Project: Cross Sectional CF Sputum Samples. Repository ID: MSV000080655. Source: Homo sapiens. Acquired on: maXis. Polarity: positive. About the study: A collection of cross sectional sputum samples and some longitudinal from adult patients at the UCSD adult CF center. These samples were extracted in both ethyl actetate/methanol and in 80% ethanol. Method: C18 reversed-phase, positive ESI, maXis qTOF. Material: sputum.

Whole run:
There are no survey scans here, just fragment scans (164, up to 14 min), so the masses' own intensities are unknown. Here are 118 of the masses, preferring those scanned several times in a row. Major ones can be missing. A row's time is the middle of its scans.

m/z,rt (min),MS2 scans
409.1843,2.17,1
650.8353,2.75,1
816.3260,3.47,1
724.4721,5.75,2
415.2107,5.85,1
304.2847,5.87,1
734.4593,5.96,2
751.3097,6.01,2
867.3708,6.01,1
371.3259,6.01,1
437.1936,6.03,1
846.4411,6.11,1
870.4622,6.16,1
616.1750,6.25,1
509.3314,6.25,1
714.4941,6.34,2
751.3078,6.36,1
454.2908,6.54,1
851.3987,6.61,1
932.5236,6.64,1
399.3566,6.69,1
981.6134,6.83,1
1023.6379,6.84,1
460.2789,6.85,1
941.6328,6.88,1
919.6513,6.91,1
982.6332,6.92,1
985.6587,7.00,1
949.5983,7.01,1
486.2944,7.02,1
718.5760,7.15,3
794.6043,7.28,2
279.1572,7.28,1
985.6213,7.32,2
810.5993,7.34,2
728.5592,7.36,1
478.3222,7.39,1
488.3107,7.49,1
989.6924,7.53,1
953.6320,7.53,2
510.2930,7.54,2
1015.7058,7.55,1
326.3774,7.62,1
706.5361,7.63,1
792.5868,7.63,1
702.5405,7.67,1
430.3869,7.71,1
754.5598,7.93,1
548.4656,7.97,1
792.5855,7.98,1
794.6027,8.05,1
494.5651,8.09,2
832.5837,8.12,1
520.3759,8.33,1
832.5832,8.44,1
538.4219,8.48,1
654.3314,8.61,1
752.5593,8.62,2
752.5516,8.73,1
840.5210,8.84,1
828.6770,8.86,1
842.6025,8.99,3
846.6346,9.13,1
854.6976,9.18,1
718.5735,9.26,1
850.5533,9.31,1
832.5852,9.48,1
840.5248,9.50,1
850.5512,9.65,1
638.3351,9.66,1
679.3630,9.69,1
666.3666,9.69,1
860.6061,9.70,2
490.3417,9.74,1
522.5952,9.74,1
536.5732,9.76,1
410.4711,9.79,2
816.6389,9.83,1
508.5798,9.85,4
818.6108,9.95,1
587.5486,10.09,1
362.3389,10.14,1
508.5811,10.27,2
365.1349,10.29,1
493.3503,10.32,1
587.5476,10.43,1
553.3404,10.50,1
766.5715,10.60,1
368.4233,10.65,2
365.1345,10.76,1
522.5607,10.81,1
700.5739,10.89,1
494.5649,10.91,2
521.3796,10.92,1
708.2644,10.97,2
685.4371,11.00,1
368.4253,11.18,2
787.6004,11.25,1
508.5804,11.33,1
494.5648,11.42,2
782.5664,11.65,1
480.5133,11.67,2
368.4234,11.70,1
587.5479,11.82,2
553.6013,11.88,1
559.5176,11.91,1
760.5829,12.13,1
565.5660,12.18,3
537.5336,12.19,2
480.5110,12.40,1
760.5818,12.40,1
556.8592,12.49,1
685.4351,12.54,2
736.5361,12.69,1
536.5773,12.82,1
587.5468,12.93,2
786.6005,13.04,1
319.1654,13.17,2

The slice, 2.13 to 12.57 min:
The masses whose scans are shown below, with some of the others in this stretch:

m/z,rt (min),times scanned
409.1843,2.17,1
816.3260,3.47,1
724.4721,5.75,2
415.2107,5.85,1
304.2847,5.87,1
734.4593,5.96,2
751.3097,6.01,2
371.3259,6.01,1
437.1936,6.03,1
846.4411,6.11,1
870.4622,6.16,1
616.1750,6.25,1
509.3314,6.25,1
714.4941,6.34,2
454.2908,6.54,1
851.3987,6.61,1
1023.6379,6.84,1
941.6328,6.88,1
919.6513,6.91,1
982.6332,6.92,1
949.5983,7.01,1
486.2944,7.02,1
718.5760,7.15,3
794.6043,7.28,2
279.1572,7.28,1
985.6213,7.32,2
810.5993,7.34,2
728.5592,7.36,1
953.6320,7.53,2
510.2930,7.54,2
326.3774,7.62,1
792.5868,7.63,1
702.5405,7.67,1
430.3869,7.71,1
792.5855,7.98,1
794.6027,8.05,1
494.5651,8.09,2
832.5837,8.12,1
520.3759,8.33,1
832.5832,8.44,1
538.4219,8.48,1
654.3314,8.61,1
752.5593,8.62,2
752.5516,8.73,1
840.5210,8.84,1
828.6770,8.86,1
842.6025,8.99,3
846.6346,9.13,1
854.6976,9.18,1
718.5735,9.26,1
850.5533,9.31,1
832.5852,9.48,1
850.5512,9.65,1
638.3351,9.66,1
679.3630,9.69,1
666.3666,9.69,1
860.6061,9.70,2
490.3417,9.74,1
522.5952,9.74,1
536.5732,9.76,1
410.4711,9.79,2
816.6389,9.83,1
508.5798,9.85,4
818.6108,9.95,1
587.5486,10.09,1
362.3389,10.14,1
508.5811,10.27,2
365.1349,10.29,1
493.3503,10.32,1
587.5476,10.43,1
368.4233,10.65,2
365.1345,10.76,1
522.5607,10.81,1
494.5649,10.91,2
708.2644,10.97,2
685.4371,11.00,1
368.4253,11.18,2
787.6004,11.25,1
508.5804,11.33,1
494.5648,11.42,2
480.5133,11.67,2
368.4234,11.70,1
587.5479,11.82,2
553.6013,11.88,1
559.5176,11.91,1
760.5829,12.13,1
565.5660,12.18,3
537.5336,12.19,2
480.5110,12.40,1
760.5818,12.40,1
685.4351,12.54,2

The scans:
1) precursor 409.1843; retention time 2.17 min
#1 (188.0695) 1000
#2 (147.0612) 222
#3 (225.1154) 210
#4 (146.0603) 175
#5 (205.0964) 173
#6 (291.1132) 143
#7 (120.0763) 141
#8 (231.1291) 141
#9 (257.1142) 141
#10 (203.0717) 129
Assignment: Tentative composition C19H30NaO8+. This spectrum alone may not be enough to confirm it.

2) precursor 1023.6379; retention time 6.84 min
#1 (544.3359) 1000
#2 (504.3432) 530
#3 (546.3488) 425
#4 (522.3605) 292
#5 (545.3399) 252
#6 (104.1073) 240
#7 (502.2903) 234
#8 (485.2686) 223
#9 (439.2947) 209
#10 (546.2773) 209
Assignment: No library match. Formula: undetermined. By mass alone: 104.1073 C5H14NO+.

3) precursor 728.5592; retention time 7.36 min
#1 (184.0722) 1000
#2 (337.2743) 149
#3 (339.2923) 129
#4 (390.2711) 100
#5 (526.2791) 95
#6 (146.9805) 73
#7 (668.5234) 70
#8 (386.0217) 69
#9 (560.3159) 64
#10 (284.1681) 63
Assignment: Likely formula C41H78NO7P ([M+H]+, ion C41H79NO7P+). (p = 0.74) Likely class: Glycerophospholipids.

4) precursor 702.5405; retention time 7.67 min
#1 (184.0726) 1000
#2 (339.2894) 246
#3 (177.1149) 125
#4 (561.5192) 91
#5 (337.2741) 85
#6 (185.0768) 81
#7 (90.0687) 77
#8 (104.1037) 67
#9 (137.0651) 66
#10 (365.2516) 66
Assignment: Tentative composition C39H77NO7P+. (p = 0.76) Likely class: Glycerophospholipids.

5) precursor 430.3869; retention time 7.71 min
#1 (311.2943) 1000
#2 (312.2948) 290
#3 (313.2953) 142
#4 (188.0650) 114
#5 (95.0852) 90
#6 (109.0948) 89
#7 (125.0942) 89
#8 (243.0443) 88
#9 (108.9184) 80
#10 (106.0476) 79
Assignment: Tentative composition C25H52NO4+. A better scan would help confirm this. (p = 0.80)

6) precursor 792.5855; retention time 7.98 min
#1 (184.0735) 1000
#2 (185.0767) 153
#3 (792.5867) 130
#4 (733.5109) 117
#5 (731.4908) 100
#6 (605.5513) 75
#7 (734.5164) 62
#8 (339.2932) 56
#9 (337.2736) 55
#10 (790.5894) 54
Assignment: Fragment formulas: 734.5164 C42H73NO7P+, 605.5513 C39H73O4+, 337.2736 C21H37O3+. Likely the lipid PC O-38:6 (C46H82NO7P, [M+H]+). (p = 0.74)

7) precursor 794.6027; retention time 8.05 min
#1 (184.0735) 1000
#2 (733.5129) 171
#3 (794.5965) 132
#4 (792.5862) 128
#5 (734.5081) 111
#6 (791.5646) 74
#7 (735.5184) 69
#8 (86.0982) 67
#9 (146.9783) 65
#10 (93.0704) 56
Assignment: Likely the lipid PC O-38:5 (C46H84NO7P, [M+H]+). (p = 0.74)

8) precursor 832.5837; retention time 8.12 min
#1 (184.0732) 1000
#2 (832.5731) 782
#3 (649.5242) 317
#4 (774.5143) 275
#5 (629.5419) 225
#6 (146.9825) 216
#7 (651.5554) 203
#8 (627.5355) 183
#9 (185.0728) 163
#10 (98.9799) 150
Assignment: A weak lead: PC O-40:8;O, C48H82NO8P, [M+H]+. (p = 0.60)

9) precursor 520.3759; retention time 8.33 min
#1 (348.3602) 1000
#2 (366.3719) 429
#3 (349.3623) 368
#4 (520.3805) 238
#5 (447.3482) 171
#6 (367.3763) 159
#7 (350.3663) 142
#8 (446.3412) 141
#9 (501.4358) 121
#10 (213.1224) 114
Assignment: Tentative composition C27H55NO6P+. (p = 0.74)

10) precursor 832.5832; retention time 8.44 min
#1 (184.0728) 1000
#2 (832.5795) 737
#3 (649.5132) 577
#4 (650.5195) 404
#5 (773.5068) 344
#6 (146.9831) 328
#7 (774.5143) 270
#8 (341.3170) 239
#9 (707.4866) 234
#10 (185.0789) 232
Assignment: Likely formula C48H82NO8P ([M+H]+, ion C48H83NO8P+). (p = 0.74) Likely class: Glycerophospholipids.

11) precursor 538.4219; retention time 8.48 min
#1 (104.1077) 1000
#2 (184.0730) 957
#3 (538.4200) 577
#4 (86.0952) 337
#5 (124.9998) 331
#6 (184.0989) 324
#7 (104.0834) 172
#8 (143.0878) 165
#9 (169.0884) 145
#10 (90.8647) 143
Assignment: Peaks explained: 124.9998 C2H6O4P+, 104.1077 C5H14NO+. A weak lead: LPC O-20:0, C28H60NO6P, [M+H]+.

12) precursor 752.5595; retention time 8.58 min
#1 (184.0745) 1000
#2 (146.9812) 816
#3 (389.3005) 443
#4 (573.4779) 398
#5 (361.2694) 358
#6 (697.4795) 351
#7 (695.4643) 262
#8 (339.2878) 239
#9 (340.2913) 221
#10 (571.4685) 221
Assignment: Tentative composition C43H79NO7P+. (p = 0.74) Likely class: Glycerophospholipids.

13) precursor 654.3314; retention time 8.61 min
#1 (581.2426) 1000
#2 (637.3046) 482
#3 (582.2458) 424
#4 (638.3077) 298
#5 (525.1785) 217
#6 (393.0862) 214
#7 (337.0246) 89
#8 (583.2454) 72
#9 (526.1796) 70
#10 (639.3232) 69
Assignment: Tentative composition C33H54NO8P2+. This spectrum alone may not be enough to confirm it. (p = 0.61).
Ranked candidates for C33H50O8P2 [M+NH4]+: CC(C)(C)c1ccc(OP2(=O)OCC3(CO2)COP(=O)(Oc2ccc(C(C)(C)C)cc2C(C)(C)C)OC3)c(C(C)(C)C)c1: 30%; not listed: 70%

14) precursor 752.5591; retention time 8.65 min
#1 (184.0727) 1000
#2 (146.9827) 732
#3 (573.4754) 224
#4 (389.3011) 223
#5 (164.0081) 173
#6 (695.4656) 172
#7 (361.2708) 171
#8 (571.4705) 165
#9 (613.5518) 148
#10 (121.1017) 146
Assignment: Tentative composition C43H79NO7P+. (p = 0.74) Likely class: Glycerophospholipids.

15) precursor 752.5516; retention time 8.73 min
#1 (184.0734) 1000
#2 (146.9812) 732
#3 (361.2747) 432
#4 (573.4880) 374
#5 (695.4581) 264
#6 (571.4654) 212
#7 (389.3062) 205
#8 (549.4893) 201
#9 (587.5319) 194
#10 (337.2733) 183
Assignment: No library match. Ranked ion formulas (unconfirmed): C41H80NNaO7P+, score 0.11.

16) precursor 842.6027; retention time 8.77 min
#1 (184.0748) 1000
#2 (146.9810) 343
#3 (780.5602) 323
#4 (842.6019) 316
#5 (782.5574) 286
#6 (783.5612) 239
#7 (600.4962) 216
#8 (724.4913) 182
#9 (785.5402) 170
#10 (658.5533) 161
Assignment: Tentative composition C48H86NNaO7P+. This ion alone may not settle the call. (p = 0.72)

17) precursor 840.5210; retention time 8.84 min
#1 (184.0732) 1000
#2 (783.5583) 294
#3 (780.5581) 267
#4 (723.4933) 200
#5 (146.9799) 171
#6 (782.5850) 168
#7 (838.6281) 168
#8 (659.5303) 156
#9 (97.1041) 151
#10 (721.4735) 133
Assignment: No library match. Formula: undetermined.

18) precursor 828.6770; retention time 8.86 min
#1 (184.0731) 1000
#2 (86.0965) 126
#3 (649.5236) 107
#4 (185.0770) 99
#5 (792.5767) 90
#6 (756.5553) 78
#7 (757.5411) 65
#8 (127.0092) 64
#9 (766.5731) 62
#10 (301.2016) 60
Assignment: Tentative composition C48H95NO7P+. A better scan would help confirm this. (p = 0.72)

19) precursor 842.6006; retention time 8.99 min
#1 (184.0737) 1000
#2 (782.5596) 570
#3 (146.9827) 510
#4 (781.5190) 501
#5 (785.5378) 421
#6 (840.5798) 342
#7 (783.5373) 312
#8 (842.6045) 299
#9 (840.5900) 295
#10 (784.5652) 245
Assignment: Tentative composition C48H86NNaO7P+. This ion alone may not settle the call. (p = 0.73)

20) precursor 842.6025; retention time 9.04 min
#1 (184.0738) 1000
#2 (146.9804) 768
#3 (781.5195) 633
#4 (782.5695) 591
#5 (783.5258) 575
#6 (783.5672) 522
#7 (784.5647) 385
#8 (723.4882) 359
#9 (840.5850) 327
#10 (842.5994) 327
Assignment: Tentative composition C48H86NNaO7P+. This ion alone may not settle the call.

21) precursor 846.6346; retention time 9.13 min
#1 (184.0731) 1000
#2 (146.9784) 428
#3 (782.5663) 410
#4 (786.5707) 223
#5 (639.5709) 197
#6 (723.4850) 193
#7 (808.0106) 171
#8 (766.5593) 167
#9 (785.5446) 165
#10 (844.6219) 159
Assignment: Tentative composition C50H89NO7P+. A better scan would help confirm this.

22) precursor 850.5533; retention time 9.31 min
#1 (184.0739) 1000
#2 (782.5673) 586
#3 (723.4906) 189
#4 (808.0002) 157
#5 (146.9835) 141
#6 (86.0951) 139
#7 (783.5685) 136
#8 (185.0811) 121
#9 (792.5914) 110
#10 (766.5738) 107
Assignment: Tentative composition C45H82NNaO10P+. This ion alone may not settle the call. (p = 0.51)

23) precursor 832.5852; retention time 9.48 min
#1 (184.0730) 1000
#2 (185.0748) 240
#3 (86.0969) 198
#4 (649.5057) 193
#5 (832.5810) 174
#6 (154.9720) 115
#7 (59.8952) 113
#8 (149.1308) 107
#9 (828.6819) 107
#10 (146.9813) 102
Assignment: Likely formula C48H82NO8P ([M+H]+, ion C48H83NO8P+). (p = 0.73) Likely class: Glycerophospholipids.

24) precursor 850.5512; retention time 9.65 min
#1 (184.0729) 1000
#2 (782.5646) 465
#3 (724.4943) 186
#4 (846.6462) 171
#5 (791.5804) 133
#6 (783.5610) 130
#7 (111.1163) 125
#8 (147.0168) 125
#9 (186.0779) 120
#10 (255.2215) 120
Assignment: Tentative composition C47H81NO10P+. This spectrum alone may not be enough to confirm it. (p = 0.52)

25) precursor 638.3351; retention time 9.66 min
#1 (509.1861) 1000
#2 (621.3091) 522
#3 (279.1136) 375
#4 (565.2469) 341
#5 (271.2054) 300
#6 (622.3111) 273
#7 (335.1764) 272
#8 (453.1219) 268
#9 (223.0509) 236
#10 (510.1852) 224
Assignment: Tentative composition C33H54NO7P2+. (p = 0.58).
Ranked candidates for C33H50O7P2 [M+NH4]+: CC(C)(C)c1ccc(OP2OCC3(CO2)COP(=O)(Oc2ccc(C(C)(C)C)cc2C(C)(C)C)OC3)c(C(C)(C)C)c1: 12%; not listed: 88%

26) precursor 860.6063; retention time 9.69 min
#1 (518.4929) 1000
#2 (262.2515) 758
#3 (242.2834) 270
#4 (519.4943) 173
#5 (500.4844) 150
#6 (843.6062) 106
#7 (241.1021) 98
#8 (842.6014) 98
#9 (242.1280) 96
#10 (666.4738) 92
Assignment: A weak lead: Hex2Cer 34:2;O2, C46H85NO13, [M+H]+. (p = 0.66)

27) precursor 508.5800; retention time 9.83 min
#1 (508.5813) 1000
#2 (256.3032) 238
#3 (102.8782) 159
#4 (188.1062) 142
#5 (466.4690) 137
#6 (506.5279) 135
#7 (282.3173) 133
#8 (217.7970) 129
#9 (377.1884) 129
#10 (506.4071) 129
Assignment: Tentative composition C35H74N+. A better scan would help confirm this. Much of the strong signal is not assigned to this ion.

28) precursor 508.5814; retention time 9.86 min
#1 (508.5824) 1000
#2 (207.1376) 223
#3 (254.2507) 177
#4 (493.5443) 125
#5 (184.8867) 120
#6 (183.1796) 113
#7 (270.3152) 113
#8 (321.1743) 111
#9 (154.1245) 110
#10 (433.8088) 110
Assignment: Tentative composition C35H74N+. A better scan would help confirm this. Much of the strong signal is not assigned to this ion.

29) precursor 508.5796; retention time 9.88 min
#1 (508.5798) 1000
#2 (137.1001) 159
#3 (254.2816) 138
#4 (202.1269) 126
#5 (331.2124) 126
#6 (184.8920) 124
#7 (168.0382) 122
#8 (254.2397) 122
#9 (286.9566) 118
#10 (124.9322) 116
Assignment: Tentative composition C35H74N+. A better scan would help confirm this. Much of the strong signal is not assigned to this ion.

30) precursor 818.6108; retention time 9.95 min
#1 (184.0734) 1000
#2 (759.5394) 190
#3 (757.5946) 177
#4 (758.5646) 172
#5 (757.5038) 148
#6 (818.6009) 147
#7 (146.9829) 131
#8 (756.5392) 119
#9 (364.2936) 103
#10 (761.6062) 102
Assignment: A weak lead: PC O-40:7, C48H84NO7P, [M+H]+. A better scan would help confirm this. (p = 0.65)

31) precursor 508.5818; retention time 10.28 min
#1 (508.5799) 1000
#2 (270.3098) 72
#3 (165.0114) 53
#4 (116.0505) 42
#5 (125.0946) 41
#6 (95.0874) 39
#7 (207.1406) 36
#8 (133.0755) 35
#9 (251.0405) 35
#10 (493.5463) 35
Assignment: Tentative composition C35H74N+. A better scan would help confirm this.

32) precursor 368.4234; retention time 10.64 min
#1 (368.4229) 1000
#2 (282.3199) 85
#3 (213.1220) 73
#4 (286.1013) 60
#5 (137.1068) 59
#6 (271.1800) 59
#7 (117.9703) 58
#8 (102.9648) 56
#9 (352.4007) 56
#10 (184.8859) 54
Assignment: Tentative composition C25H54N+. A better scan would help confirm this.

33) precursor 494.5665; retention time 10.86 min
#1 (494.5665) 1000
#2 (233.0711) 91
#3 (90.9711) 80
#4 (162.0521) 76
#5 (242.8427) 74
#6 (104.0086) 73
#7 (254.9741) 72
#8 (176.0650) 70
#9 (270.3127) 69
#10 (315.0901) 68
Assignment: Tentative composition C34H72N+. A better scan would help confirm this.

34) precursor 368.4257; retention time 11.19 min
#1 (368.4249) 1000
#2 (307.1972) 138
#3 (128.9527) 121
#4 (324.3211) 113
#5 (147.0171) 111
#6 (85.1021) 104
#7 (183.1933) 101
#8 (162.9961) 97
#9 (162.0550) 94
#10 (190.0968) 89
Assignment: Tentative composition C25H54N+. A better scan would help confirm this.

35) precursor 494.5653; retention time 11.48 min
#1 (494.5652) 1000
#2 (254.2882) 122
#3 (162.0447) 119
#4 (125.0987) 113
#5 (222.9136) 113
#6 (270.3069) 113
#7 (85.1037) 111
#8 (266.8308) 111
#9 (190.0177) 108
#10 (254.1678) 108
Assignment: Tentative composition C34H72N+. Much of the strong signal is not assigned to this ion.

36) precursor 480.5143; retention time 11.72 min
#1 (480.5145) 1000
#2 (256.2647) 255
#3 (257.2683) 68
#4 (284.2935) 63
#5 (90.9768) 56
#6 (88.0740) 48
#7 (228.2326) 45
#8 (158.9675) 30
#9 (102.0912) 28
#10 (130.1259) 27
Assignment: Likely formula C32H65NO ([M+H]+, ion C32H66NO+). (p = 0.74). Likely class: Fatty Acyls.
Ranked candidates for C32H65NO [M+H]+: N-hexadecylhexadecanamide, CCCCCCCCCCCCCCCCNC(=O)CCCCCCCCCCCCCCC: 38%; N-octadecyltetradecanamide, CCCCCCCCCCCCCCCCCCNC(=O)CCCCCCCCCCCCC: 11%; not listed: 51%

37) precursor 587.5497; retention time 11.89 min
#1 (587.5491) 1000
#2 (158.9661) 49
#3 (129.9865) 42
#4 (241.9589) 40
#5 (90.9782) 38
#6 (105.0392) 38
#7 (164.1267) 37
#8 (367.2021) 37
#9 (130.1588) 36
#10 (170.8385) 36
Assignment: Composition C36H72N2NaO2+; not identified further. This ion alone may not settle the call.

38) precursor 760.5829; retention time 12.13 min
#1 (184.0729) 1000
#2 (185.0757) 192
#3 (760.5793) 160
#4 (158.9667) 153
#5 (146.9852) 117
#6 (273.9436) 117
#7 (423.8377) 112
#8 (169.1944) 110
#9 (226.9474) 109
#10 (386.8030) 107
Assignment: Fragments: 169.1944 C12H25+, 146.9852 C4H4O4P+. Likely the lipid PC 34:1 (C42H82NO8P, [M+H]+). (p = 0.74)

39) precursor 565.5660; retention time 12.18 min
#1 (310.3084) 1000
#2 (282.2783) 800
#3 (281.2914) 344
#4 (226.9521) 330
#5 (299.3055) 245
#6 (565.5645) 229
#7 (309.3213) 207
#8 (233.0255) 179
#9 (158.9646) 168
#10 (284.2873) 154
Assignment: Assigned product ions: 310.3084 C20H40NO+, 299.3055 C18H39N2O+, 282.2783 C18H36NO+. Tentative composition C36H73N2O2+.

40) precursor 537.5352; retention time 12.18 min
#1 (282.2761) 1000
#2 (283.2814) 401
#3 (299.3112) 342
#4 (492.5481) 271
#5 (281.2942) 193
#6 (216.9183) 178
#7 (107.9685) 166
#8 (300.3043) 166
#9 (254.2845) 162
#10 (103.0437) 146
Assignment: Tentative composition C34H69N2O2+. Much of the strong signal is not assigned to this ion.

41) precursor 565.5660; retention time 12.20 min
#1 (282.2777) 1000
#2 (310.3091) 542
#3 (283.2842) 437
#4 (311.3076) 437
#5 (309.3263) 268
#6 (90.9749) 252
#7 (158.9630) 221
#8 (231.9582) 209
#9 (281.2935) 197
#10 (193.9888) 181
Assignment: Tentative composition C36H73N2O2+. This spectrum alone may not be enough to confirm it.

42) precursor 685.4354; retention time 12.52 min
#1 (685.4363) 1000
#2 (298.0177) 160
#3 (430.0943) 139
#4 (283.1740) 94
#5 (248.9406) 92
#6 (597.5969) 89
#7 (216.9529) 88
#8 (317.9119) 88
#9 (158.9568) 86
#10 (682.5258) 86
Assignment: Composition C42H63NaO4P+; not identified further. This ion alone may not settle the call.

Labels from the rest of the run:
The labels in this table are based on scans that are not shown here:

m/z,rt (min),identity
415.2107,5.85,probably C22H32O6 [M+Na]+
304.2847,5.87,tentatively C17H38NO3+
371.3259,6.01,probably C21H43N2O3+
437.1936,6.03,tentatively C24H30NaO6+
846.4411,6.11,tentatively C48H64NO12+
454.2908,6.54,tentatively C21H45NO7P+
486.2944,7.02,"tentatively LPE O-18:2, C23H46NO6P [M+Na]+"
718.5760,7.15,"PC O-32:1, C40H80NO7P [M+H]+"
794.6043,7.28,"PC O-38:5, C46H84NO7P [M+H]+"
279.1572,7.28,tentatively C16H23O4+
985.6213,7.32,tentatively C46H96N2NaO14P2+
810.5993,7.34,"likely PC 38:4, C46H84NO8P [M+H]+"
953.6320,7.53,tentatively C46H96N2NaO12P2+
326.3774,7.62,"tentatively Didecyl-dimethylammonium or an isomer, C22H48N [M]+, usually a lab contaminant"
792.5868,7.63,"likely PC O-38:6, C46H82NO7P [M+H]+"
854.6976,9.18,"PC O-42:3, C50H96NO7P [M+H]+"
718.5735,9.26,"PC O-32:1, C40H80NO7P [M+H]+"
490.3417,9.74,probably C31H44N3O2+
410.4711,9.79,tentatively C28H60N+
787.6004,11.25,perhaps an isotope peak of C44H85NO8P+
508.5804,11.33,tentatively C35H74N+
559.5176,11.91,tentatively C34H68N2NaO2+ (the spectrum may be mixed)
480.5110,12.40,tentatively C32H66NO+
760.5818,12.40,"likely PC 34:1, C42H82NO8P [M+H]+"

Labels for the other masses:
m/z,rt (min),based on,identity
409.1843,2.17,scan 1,tentatively C19H30NaO8+
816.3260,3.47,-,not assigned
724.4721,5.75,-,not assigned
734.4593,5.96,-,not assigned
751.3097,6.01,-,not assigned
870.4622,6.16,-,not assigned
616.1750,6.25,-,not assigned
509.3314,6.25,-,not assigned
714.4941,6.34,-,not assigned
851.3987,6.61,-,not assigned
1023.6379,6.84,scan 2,not assigned
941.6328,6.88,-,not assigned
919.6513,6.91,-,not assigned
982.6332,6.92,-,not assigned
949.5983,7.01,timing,probably [2M+Na]+ of the molecule that gives 486.2944 (tentatively LPE O-18:2)
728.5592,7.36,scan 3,probably C41H78NO7P [M+H]+
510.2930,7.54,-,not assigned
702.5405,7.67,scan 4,tentatively C39H77NO7P+
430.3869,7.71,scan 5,tentatively C25H52NO4+
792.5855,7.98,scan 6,"likely PC O-38:6, C46H82NO7P [M+H]+"
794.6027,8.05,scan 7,"likely PC O-38:5, C46H84NO7P [M+H]+"
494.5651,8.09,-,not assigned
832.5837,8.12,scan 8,"tentatively PC O-40:8;O, C48H82NO8P [M+H]+"
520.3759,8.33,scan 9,tentatively C27H55NO6P+
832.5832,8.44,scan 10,probably C48H82NO8P [M+H]+
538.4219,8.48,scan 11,"tentatively LPC O-20:0, C28H60NO6P [M+H]+"
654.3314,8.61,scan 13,tentatively C33H54NO8P2+
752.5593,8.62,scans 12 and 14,tentatively C43H79NO7P+
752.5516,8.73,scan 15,not assigned
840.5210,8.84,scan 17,not assigned
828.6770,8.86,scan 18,tentatively C48H95NO7P+
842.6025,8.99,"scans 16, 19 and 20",tentatively C48H86NNaO7P+
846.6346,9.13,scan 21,tentatively C50H89NO7P+
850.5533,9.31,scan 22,tentatively C45H82NNaO10P+
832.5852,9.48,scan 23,probably C48H82NO8P [M+H]+
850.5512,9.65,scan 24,tentatively C47H81NO10P+
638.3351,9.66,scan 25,tentatively C33H54NO7P2+
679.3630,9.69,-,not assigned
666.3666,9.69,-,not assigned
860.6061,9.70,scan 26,"tentatively Hex2Cer 34:2;O2, C46H85NO13 [M+H]+"
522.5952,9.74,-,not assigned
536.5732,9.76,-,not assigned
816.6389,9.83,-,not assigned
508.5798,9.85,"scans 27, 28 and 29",tentatively C35H74N+ (the spectrum may be mixed)
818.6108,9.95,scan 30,"tentatively PC O-40:7, C48H84NO7P [M+H]+"
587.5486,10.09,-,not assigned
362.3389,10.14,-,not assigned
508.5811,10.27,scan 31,tentatively C35H74N+
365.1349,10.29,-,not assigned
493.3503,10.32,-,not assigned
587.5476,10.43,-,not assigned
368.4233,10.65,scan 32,tentatively C25H54N+
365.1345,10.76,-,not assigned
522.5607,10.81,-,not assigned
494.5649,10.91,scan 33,tentatively C34H72N+
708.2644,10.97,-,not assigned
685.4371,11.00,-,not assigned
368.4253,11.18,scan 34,tentatively C25H54N+
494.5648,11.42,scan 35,tentatively C34H72N+ (the spectrum may be mixed)
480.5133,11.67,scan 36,probably C32H65NO [M+H]+
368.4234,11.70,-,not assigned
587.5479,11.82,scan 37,probably C36H72N2NaO2+
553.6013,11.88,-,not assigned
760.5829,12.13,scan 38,"likely PC 34:1, C42H82NO8P [M+H]+"
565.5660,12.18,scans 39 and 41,tentatively C36H73N2O2+
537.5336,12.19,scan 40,tentatively C34H69N2O2+ (the spectrum may be mixed)
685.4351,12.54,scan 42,probably C42H63NaO4P+

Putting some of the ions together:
- At 7.02 min, 2 masses probably come from one molecule, tentatively LPE O-18:2 (C23H46NO6P): 486.2944 [M+Na]+ and 949.5983 [2M+Na]+.